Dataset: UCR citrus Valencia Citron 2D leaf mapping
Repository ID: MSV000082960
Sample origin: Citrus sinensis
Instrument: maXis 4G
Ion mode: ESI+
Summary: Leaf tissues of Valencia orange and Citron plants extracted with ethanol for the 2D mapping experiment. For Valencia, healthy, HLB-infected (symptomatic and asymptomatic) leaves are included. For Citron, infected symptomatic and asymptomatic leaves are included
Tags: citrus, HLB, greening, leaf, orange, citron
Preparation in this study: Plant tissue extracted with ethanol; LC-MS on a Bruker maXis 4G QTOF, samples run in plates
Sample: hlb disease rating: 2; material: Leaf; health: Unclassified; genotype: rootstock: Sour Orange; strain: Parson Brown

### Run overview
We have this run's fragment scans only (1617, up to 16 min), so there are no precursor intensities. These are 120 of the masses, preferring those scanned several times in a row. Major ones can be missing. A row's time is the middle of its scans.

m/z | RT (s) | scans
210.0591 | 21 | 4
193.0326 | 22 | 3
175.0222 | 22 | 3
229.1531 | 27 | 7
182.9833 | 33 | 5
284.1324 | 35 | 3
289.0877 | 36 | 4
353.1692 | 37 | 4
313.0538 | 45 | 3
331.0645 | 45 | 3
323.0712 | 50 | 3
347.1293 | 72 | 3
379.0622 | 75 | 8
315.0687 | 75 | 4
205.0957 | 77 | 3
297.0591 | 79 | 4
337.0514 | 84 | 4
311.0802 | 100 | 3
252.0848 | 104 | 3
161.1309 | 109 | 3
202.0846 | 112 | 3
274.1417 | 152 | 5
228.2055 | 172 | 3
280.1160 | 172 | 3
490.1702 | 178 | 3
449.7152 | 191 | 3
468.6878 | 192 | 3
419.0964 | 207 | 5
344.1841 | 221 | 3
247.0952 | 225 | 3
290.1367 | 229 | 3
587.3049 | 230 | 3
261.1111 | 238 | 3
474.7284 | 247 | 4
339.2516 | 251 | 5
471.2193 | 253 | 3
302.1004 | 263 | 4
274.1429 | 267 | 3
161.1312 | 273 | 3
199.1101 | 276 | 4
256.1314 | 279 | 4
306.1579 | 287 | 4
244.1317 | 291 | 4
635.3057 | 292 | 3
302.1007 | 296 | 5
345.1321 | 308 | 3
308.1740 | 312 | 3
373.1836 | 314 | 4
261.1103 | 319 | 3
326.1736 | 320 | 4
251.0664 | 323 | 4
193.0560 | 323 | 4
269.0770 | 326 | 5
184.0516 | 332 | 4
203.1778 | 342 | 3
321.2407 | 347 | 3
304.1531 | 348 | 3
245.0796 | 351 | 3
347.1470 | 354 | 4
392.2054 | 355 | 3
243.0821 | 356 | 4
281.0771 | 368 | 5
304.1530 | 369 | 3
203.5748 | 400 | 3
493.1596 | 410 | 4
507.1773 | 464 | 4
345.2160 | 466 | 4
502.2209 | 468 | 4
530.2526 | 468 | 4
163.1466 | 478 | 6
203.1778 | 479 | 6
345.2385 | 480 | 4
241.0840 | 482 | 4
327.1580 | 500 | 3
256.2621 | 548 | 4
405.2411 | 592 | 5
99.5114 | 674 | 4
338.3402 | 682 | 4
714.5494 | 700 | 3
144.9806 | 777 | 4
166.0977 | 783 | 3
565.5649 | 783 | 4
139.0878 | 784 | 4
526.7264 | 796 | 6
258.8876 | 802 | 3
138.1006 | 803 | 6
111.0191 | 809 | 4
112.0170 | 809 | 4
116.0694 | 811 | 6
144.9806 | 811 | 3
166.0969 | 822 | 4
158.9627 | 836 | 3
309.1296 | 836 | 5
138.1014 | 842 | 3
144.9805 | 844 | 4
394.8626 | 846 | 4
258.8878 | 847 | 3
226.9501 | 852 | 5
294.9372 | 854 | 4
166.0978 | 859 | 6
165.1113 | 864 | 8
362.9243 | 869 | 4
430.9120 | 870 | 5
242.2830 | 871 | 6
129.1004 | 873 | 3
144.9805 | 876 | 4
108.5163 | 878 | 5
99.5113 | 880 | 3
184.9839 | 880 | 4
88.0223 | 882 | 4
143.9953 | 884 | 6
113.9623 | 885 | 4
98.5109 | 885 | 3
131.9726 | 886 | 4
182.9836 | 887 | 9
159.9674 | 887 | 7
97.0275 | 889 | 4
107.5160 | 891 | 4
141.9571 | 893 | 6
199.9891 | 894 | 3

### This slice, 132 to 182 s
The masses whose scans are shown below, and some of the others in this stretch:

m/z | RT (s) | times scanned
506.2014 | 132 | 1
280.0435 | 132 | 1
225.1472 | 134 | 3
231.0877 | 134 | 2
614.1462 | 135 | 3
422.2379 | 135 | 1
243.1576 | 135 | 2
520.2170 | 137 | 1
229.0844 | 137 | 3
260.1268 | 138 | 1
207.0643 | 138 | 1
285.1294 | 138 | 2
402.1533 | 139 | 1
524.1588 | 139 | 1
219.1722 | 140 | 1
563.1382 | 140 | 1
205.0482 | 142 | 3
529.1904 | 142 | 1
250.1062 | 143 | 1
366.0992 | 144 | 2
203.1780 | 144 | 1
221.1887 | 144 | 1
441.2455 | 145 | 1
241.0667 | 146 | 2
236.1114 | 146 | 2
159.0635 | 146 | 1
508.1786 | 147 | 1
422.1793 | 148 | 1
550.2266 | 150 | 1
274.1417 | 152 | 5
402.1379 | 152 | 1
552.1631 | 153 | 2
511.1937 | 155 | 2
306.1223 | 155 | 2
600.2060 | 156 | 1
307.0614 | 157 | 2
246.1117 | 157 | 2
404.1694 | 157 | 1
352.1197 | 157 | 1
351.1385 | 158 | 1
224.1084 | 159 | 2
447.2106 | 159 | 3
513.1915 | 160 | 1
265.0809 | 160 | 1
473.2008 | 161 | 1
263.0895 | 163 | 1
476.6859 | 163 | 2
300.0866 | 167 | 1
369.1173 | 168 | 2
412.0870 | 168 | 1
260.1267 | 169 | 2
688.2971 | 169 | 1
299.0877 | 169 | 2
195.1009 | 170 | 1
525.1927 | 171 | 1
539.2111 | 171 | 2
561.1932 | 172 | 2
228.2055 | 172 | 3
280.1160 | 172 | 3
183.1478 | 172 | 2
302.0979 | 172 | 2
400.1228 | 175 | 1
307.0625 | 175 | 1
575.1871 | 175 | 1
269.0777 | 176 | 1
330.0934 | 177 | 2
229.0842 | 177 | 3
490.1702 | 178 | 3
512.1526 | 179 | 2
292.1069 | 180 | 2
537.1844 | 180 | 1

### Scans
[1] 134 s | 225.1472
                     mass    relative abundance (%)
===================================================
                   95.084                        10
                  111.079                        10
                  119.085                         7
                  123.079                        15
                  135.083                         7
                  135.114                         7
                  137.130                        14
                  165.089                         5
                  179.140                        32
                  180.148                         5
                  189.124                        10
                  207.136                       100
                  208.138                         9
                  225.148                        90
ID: The ion is C13H21O3+. A better scan would help confirm this.
Ranked candidates for C13H20O3 [M+H]+:
- Cadopherone D, CCC(C)C1=C2C(=O)OCC2C(C)C(C)O1 (0.12)
- CCCCC(C=O)=CC1C(C(=O)O)C1(C)C (0.03)
- something else (0.85)
Peak formulas, by exact mass:
- 225.148 C13H21O3+ precursor
- 207.136 C13H19O2+
- 165.089 C10H13O2+
- 119.085 C9H11+
- 111.079 C7H11O+
- 95.084 C7H11+

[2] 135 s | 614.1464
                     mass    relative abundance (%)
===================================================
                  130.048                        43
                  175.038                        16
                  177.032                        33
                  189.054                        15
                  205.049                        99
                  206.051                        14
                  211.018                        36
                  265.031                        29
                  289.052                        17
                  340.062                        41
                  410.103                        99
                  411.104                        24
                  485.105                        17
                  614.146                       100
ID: Best ion formula, uncertain: C25H32N3O11S2+.
Peak formulas, by exact mass:
- 614.146 C25H32N3O11S2+ precursor
- 485.105 C20H25N2O8S2+
- 205.049 C11H9O4+
- 189.054 C11H9O3+
- 175.038 C10H7O3+
- 130.048 C5H8NO3+

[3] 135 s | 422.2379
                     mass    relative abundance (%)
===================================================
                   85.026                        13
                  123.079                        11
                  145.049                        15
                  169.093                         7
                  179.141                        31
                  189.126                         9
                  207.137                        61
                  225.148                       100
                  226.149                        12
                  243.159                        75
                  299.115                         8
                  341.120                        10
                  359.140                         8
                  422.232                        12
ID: Likely formula C19H32O9 ([M+NH4]+, ion C19H36NO9+).
Peak formulas, by exact mass:
- 243.159 C13H23O4+
- 225.148 C13H21O3+
- 207.137 C13H19O2+
- 189.126 C13H17O+
- 179.141 C12H19O+
- 145.049 C6H9O4+
- 123.079 C8H11O+

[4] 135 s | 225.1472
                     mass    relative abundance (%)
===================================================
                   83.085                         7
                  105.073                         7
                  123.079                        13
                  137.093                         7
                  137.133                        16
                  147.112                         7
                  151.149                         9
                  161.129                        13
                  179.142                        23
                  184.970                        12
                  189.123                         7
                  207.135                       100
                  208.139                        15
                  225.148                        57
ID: The ion is C13H21O3+. A better scan would help confirm this.

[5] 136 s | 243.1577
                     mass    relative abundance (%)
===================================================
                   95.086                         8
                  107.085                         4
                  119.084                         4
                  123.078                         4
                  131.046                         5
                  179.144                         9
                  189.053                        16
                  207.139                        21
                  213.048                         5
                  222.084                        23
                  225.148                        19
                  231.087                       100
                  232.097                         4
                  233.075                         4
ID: Best ion formula, uncertain: C13H23O4+. Some main peaks are unassigned, so the spectrum may be mixed.

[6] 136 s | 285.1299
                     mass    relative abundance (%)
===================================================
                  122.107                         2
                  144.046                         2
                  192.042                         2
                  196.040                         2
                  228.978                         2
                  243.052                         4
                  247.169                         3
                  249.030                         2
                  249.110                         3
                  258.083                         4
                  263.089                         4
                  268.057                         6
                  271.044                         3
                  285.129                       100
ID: Mass differences fit 2 H2O to 249.110.

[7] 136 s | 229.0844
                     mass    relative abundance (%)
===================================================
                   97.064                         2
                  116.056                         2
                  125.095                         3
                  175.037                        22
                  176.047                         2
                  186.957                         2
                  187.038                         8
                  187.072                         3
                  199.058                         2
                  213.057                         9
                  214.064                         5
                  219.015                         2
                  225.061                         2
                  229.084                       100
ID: Likely formula C14H12O3 ([M+H]+, ion C14H13O3+). A better scan would help confirm this.
Peak formulas, by exact mass:
- 229.084 C14H13O3+ precursor
- 187.038 C11H7O3+
- 175.037 C10H7O3+
- 97.064 C6H9O+

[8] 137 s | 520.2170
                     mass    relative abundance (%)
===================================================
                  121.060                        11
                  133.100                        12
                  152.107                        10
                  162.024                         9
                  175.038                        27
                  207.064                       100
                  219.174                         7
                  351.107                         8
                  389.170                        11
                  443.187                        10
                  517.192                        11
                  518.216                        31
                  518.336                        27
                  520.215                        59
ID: Likely formula C26H33NO10 ([M+H]+, ion C26H34NO10+). Likely class: Cinnamic acids and derivatives. A better scan would help confirm this.
Ranked candidates for C26H33NO10 [M+H]+:
- CNCCc1ccc(OC2OC(COC(=O)C=Cc3cc(OC)c(O)c(OC)c3)C(O)C(O)C2O)cc1 (in silico) (0.19)
- something else (0.81)
Peak formulas, by exact mass:
- 520.215 C26H34NO10+ precursor
- 443.187 C21H31O10+
- 351.107 C17H19O8+
- 219.174 C15H23O+
- 207.064 C11H11O4+
- 175.038 C10H7O3+
- 152.107 C9H14NO+
- 133.100 C10H13+

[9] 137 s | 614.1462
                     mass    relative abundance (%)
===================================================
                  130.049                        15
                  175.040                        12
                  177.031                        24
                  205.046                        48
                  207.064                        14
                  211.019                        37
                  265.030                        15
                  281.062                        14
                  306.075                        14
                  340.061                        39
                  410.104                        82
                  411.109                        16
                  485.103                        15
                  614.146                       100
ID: Best ion formula, uncertain: C25H32N3O11S2+.
Peak formulas, by exact mass:
- 614.146 C25H32N3O11S2+ precursor
- 485.103 C20H25N2O8S2+
- 207.064 C11H11O4+
- 177.031 C5H9N2O3S+
- 175.040 C10H7O3+
- 130.049 C5H8NO3+

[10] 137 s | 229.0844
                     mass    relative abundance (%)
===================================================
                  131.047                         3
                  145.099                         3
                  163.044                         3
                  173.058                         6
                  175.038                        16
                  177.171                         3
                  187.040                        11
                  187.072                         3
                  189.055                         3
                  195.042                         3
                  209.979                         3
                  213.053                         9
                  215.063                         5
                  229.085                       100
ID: The ion is C14H13O3+. A better scan would help confirm this.

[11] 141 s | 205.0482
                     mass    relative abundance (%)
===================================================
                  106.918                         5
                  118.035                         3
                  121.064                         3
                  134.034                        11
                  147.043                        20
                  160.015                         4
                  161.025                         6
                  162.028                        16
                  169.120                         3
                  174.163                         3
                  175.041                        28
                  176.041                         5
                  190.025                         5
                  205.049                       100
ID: The ion is C11H9O4+. A better scan would help confirm this.

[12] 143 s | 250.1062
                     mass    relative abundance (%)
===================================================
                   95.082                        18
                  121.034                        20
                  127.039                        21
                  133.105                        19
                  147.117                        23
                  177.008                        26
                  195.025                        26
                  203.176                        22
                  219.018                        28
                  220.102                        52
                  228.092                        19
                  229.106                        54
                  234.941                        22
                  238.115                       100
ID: Small ions: 147.117 C11H15+.

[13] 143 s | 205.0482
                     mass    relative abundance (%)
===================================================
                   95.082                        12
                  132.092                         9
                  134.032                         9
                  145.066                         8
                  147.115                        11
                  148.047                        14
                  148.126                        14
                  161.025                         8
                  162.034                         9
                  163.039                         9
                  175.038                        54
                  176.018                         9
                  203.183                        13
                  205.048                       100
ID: The ion is C11H9O4+. A better scan would help confirm this.

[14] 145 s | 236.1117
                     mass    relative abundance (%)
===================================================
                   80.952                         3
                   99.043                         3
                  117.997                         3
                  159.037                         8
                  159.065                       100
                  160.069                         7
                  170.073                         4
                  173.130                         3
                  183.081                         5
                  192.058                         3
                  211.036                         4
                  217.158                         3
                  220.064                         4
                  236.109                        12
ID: Likely triacetin, CC(=O)OCC(COC(C)=O)OC(C)=O (C9H14O6, [M+NH4]+). A better scan would help confirm this.
Ranked candidates for C9H14O6 [M+NH4]+:
- triacetin, CC(=O)OCC(COC(C)=O)OC(C)=O (0.75)
- something else (0.25)
Peak formulas, by exact mass:
- 159.065 C7H11O4+

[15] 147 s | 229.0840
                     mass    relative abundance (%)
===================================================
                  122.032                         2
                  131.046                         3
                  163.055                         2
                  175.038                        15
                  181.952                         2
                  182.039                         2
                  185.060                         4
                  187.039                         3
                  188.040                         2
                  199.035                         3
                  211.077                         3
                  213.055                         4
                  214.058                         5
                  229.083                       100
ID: No annotation.

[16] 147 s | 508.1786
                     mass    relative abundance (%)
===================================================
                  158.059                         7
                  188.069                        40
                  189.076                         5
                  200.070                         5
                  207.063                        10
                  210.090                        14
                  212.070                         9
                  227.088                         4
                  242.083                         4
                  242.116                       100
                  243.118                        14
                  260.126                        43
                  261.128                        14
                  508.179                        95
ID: Likely formula C24H29NO11 ([M+H]+, ion C24H30NO11+).
Peak formulas, by exact mass:
- 508.179 C24H30NO11+ precursor
- 260.126 C15H18NO3+
- 242.116 C15H16NO2+
- 242.083 C14H12NO3+
- 212.070 C13H10NO2+
- 210.090 C14H12NO+
- 200.070 C12H10NO2+
- 189.076 C8H13O5+
- 188.069 C11H10NO2+
- 158.059 C10H8NO+

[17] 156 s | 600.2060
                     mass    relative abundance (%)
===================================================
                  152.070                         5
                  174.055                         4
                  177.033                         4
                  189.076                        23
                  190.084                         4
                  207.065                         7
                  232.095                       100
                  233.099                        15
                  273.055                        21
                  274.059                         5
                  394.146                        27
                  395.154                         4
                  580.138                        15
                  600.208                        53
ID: Formula candidates: C28H35NNaO12+, score 0.10.

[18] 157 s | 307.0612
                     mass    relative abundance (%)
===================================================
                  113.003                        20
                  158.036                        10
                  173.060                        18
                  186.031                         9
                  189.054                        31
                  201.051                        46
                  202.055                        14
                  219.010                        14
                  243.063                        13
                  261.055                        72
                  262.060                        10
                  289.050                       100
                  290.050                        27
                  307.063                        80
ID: Likely formula C15H14O5S ([M+H]+, ion C15H15O5S+).
Peak formulas, by exact mass:
- 307.063 C15H15O5S+ precursor
- 289.050 C15H13O4S+
- 261.055 C14H13O3S+
- 243.063 C14H11O4+
- 219.010 C11H7O3S+
- 189.054 C11H9O3+
- 173.060 C11H9O2+

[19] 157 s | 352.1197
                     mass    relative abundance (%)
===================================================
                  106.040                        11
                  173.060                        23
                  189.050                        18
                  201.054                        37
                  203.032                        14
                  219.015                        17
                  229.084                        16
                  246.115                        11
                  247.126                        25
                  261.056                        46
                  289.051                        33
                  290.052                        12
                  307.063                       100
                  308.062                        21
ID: Mass differences fit C2H7N to 307.063, C3H9NO2 to 261.056.

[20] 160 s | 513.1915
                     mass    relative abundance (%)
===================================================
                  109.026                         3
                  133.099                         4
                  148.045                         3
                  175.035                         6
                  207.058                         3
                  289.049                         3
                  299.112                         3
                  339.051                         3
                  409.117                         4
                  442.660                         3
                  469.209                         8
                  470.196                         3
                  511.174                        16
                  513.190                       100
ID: Best ion formula, uncertain: C22H34NaO12+. Another ion of the same compound would help confirm this.

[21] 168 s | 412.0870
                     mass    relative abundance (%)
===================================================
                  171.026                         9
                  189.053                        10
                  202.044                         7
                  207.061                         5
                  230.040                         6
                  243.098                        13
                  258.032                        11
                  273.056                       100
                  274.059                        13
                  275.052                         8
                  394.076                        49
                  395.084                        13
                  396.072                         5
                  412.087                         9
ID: Mass differences fit H2O to 394.076. Formula candidates: C14H20N3NaO8P+, score 0.75; C21H15N3NaO5+, score 0.24. If right, neutral C14H20N3O8P, [M+Na]+. Assuming C14H20N3NaO8P+: assigned product ions: 394.076 C14H18N3NaO7P+, 202.044 C4H9N3NaO5+.

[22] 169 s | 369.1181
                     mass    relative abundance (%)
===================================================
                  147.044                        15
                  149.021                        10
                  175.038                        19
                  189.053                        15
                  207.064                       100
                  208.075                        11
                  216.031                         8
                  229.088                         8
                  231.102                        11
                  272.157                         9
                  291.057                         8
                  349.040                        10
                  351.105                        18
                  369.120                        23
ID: Best ion formula, uncertain: C17H21O9+.
Peak formulas, by exact mass:
- 369.120 C17H21O9+ precursor
- 351.105 C17H19O8+
- 231.102 C14H15O3+
- 207.064 C11H11O4+
- 189.053 C11H9O3+
- 175.038 C10H7O3+
- 147.044 C9H7O2+

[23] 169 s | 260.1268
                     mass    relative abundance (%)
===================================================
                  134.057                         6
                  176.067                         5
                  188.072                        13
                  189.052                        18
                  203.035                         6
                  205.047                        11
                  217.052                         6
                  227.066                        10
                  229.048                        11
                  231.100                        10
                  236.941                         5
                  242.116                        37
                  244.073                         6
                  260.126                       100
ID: Best ion formula, uncertain: C15H18NO3+. A better scan would help confirm this.

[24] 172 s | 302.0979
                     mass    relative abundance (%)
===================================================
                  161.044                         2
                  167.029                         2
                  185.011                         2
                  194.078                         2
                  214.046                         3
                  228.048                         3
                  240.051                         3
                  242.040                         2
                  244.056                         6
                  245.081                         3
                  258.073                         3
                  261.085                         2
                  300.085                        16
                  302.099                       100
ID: The ion is C14H17NNaO5+. Another ion of the same compound would help confirm this.

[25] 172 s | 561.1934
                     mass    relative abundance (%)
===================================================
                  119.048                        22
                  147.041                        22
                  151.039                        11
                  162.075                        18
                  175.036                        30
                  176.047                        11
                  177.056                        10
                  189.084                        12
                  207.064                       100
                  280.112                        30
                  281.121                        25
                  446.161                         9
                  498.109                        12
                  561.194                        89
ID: Likely formula C26H34O12 ([M+Na]+, ion C26H34NaO12+). A better scan would help confirm this.
Ranked candidates for C26H34O12 [M+Na]+:
- CC(C)=CCc1c(OC2OC(COC3OC(C)C(O)C(O)C3O)C(O)C(O)C2O)ccc2ccc(=O)oc12 (in silico) (0.07)
- CC(C)=CCc1cc2ccc(=O)oc2cc1OC1OC(COC2OC(C)C(O)C(O)C2O)C(O)C(O)C1O (in silico) (0.03)
- something else (0.90)
Peak formulas, by exact mass:
- 561.194 C26H34NaO12+ precursor
- 281.121 C11H21O8+
- 175.036 C8H8NaO3+
- 151.039 C8H7O3+
- 147.041 C7H8NaO2+
- 119.048 C8H7O+

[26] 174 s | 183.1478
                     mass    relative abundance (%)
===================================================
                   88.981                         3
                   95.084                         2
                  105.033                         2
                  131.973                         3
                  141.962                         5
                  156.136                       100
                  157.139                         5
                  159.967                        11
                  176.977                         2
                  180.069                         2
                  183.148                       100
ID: The ion is C10H19N2O+. A better scan would help confirm this. Some main peaks are unassigned, so the spectrum may be mixed.

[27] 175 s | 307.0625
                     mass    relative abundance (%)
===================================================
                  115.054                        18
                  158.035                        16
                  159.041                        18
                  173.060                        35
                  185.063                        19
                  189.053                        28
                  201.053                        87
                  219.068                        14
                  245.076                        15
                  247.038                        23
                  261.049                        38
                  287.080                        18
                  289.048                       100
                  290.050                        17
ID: The ion is C15H15O5S+. A better scan would help confirm this.

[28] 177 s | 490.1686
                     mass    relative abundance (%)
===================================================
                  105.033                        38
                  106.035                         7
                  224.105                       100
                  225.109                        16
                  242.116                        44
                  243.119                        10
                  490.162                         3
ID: Best ion formula, uncertain: C24H28NO10+.
Peak formulas, by exact mass:
- 242.116 C15H16NO2+
- 224.105 C15H14NO+
- 105.033 C7H5O+

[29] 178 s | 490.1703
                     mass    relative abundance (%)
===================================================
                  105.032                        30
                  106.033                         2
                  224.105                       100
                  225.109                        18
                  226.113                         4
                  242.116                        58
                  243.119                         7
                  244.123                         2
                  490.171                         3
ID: Best ion formula, uncertain: C24H28NO10+.
Peak formulas, by exact mass:
- 490.171 C24H28NO10+ precursor
- 242.116 C15H16NO2+
- 224.105 C15H14NO+
- 105.032 C7H5O+

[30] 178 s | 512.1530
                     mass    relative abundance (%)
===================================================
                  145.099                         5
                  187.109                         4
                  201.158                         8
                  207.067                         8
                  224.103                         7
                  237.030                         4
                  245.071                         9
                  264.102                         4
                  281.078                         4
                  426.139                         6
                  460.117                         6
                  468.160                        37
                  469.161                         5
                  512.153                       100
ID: Likely formula C24H27NO10 ([M+Na]+, ion C24H27NNaO10+). A better scan would help confirm this.
Peak formulas, by exact mass:
- 512.153 C24H27NNaO10+ precursor
- 468.160 C23H27NNaO8+
- 460.117 C20H23NNaO10+
- 264.102 C17H14NO2+
- 224.103 C13H15NNaO+
- 207.067 C11H11O4+
- 187.109 C11H16NaO+

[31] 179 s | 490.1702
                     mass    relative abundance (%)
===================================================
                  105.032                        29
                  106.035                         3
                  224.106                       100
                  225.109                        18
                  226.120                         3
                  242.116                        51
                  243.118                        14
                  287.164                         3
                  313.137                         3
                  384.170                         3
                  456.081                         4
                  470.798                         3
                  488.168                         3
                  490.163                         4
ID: Comes out with scan 30, and the two masses fit one molecule, C24H27NO10, as [M+Na]+ there and [M+H]+ here. That would make the ion C24H28NO10+.
Ranked candidates for C24H27NO10 [M+H]+:
- O=C(O)CC(=O)OCC1OC(OC(CNC(=O)c2ccccc2)c2ccccc2)C(O)C(O)C1O (in silico) (0.19)
- something else (0.81)
Peak formulas, by exact mass:
- 242.116 C15H16NO2+
- 224.106 C15H14NO+
- 105.032 C7H5O+

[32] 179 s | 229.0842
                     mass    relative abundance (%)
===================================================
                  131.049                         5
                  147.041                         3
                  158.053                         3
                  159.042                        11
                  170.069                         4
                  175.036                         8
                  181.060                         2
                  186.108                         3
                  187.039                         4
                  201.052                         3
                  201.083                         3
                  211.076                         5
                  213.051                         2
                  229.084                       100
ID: The ion is C14H13O3+. A better scan would help confirm this.

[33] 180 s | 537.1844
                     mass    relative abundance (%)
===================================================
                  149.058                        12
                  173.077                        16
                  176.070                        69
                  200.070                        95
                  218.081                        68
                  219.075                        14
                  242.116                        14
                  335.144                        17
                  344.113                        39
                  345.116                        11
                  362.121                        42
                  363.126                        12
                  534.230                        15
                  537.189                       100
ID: Formula candidates: C26H30N2NaO9+, score 0.17; C32H29N2O4S+, score 0.08.

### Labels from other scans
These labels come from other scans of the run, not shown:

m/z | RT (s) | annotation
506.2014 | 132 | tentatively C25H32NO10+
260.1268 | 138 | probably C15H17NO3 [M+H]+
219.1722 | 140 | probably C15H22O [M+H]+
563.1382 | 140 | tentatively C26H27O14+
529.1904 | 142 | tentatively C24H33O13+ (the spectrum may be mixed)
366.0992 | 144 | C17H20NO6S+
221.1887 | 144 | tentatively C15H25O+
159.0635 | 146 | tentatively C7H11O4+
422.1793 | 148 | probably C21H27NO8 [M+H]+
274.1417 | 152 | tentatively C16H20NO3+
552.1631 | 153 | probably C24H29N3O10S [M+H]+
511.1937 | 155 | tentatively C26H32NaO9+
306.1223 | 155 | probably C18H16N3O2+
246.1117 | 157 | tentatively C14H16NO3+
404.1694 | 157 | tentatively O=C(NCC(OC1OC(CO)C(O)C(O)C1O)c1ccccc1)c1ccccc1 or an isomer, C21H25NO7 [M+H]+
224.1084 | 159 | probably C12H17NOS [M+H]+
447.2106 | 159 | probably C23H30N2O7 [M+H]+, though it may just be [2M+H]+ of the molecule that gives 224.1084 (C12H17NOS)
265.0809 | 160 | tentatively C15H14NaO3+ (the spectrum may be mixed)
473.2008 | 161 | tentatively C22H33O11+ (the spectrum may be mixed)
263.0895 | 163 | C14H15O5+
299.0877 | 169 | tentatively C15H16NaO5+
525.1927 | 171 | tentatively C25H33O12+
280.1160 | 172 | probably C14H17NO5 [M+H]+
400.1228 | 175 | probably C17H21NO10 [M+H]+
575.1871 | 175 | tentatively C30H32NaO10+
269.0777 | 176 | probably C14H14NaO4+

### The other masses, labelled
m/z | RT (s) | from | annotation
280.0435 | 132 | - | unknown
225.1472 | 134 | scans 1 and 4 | probably C13H21O3+
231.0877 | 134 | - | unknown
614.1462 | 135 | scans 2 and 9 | tentatively C25H32N3O11S2+
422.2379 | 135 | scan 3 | probably C19H32O9 [M+NH4]+
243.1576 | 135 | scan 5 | tentatively C13H23O4+ (the spectrum may be mixed)
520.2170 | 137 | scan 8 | probably C26H33NO10 [M+H]+
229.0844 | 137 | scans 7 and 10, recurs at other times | probably C14H12O3 [M+H]+ (perhaps background, or a peak's tail)
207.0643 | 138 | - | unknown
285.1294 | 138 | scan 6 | unknown
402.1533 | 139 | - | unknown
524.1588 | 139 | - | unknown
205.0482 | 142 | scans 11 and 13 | probably C11H9O4+
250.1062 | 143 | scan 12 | unknown
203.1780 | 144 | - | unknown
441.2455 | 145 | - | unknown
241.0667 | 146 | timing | probably [M+Na]+ of the molecule that gives 236.1114 (likely triacetin)
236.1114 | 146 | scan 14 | likely triacetin, C9H14O6 [M+NH4]+
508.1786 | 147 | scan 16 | probably C24H29NO11 [M+H]+
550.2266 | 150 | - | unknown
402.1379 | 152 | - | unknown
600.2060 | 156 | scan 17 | unknown
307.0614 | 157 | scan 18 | probably C15H14O5S [M+H]+
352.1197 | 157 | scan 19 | unknown
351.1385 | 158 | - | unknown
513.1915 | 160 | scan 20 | tentatively C22H34NaO12+
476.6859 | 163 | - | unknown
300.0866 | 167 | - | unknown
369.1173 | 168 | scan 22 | tentatively C17H21O9+
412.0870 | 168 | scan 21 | unknown
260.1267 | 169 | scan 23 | tentatively C15H18NO3+
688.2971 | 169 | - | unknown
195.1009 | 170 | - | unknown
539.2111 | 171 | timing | probably [M+H]+ of the molecule that gives 561.1932 (C26H34O12)
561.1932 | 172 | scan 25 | probably C26H34O12 [M+Na]+
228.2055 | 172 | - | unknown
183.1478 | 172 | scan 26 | probably C10H19N2O+ (the spectrum may be mixed)
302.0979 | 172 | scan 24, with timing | probably [M+Na]+ of the molecule that gives 280.1160 (C14H17NO5)
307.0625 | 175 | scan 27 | probably C15H15O5S+
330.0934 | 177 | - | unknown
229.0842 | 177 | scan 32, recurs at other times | probably C14H13O3+ (perhaps background, or a peak's tail)
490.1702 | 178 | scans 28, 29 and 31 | probably C24H27NO10 [M+H]+
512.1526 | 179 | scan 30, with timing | probably [M+Na]+ of the molecule that gives 490.1702 (C24H27NO10)
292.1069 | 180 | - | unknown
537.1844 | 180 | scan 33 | unknown

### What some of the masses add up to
- At 146 s, 2 masses probably come from one molecule, likely triacetin (C9H14O6): 236.1114 [M+NH4]+ and 241.0667 [M+Na]+.
- At 172 s, 2 masses probably come from one molecule, C26H34O12: 561.1932 [M+Na]+ and 539.2111 [M+H]+.
- At 172 s, 2 masses probably come from one molecule, C14H17NO5: 280.1160 [M+H]+ and 302.0979 [M+Na]+.
- At 178 s, 2 masses probably come from one molecule, C24H27NO10: 490.1702 [M+H]+ and 512.1526 [M+Na]+.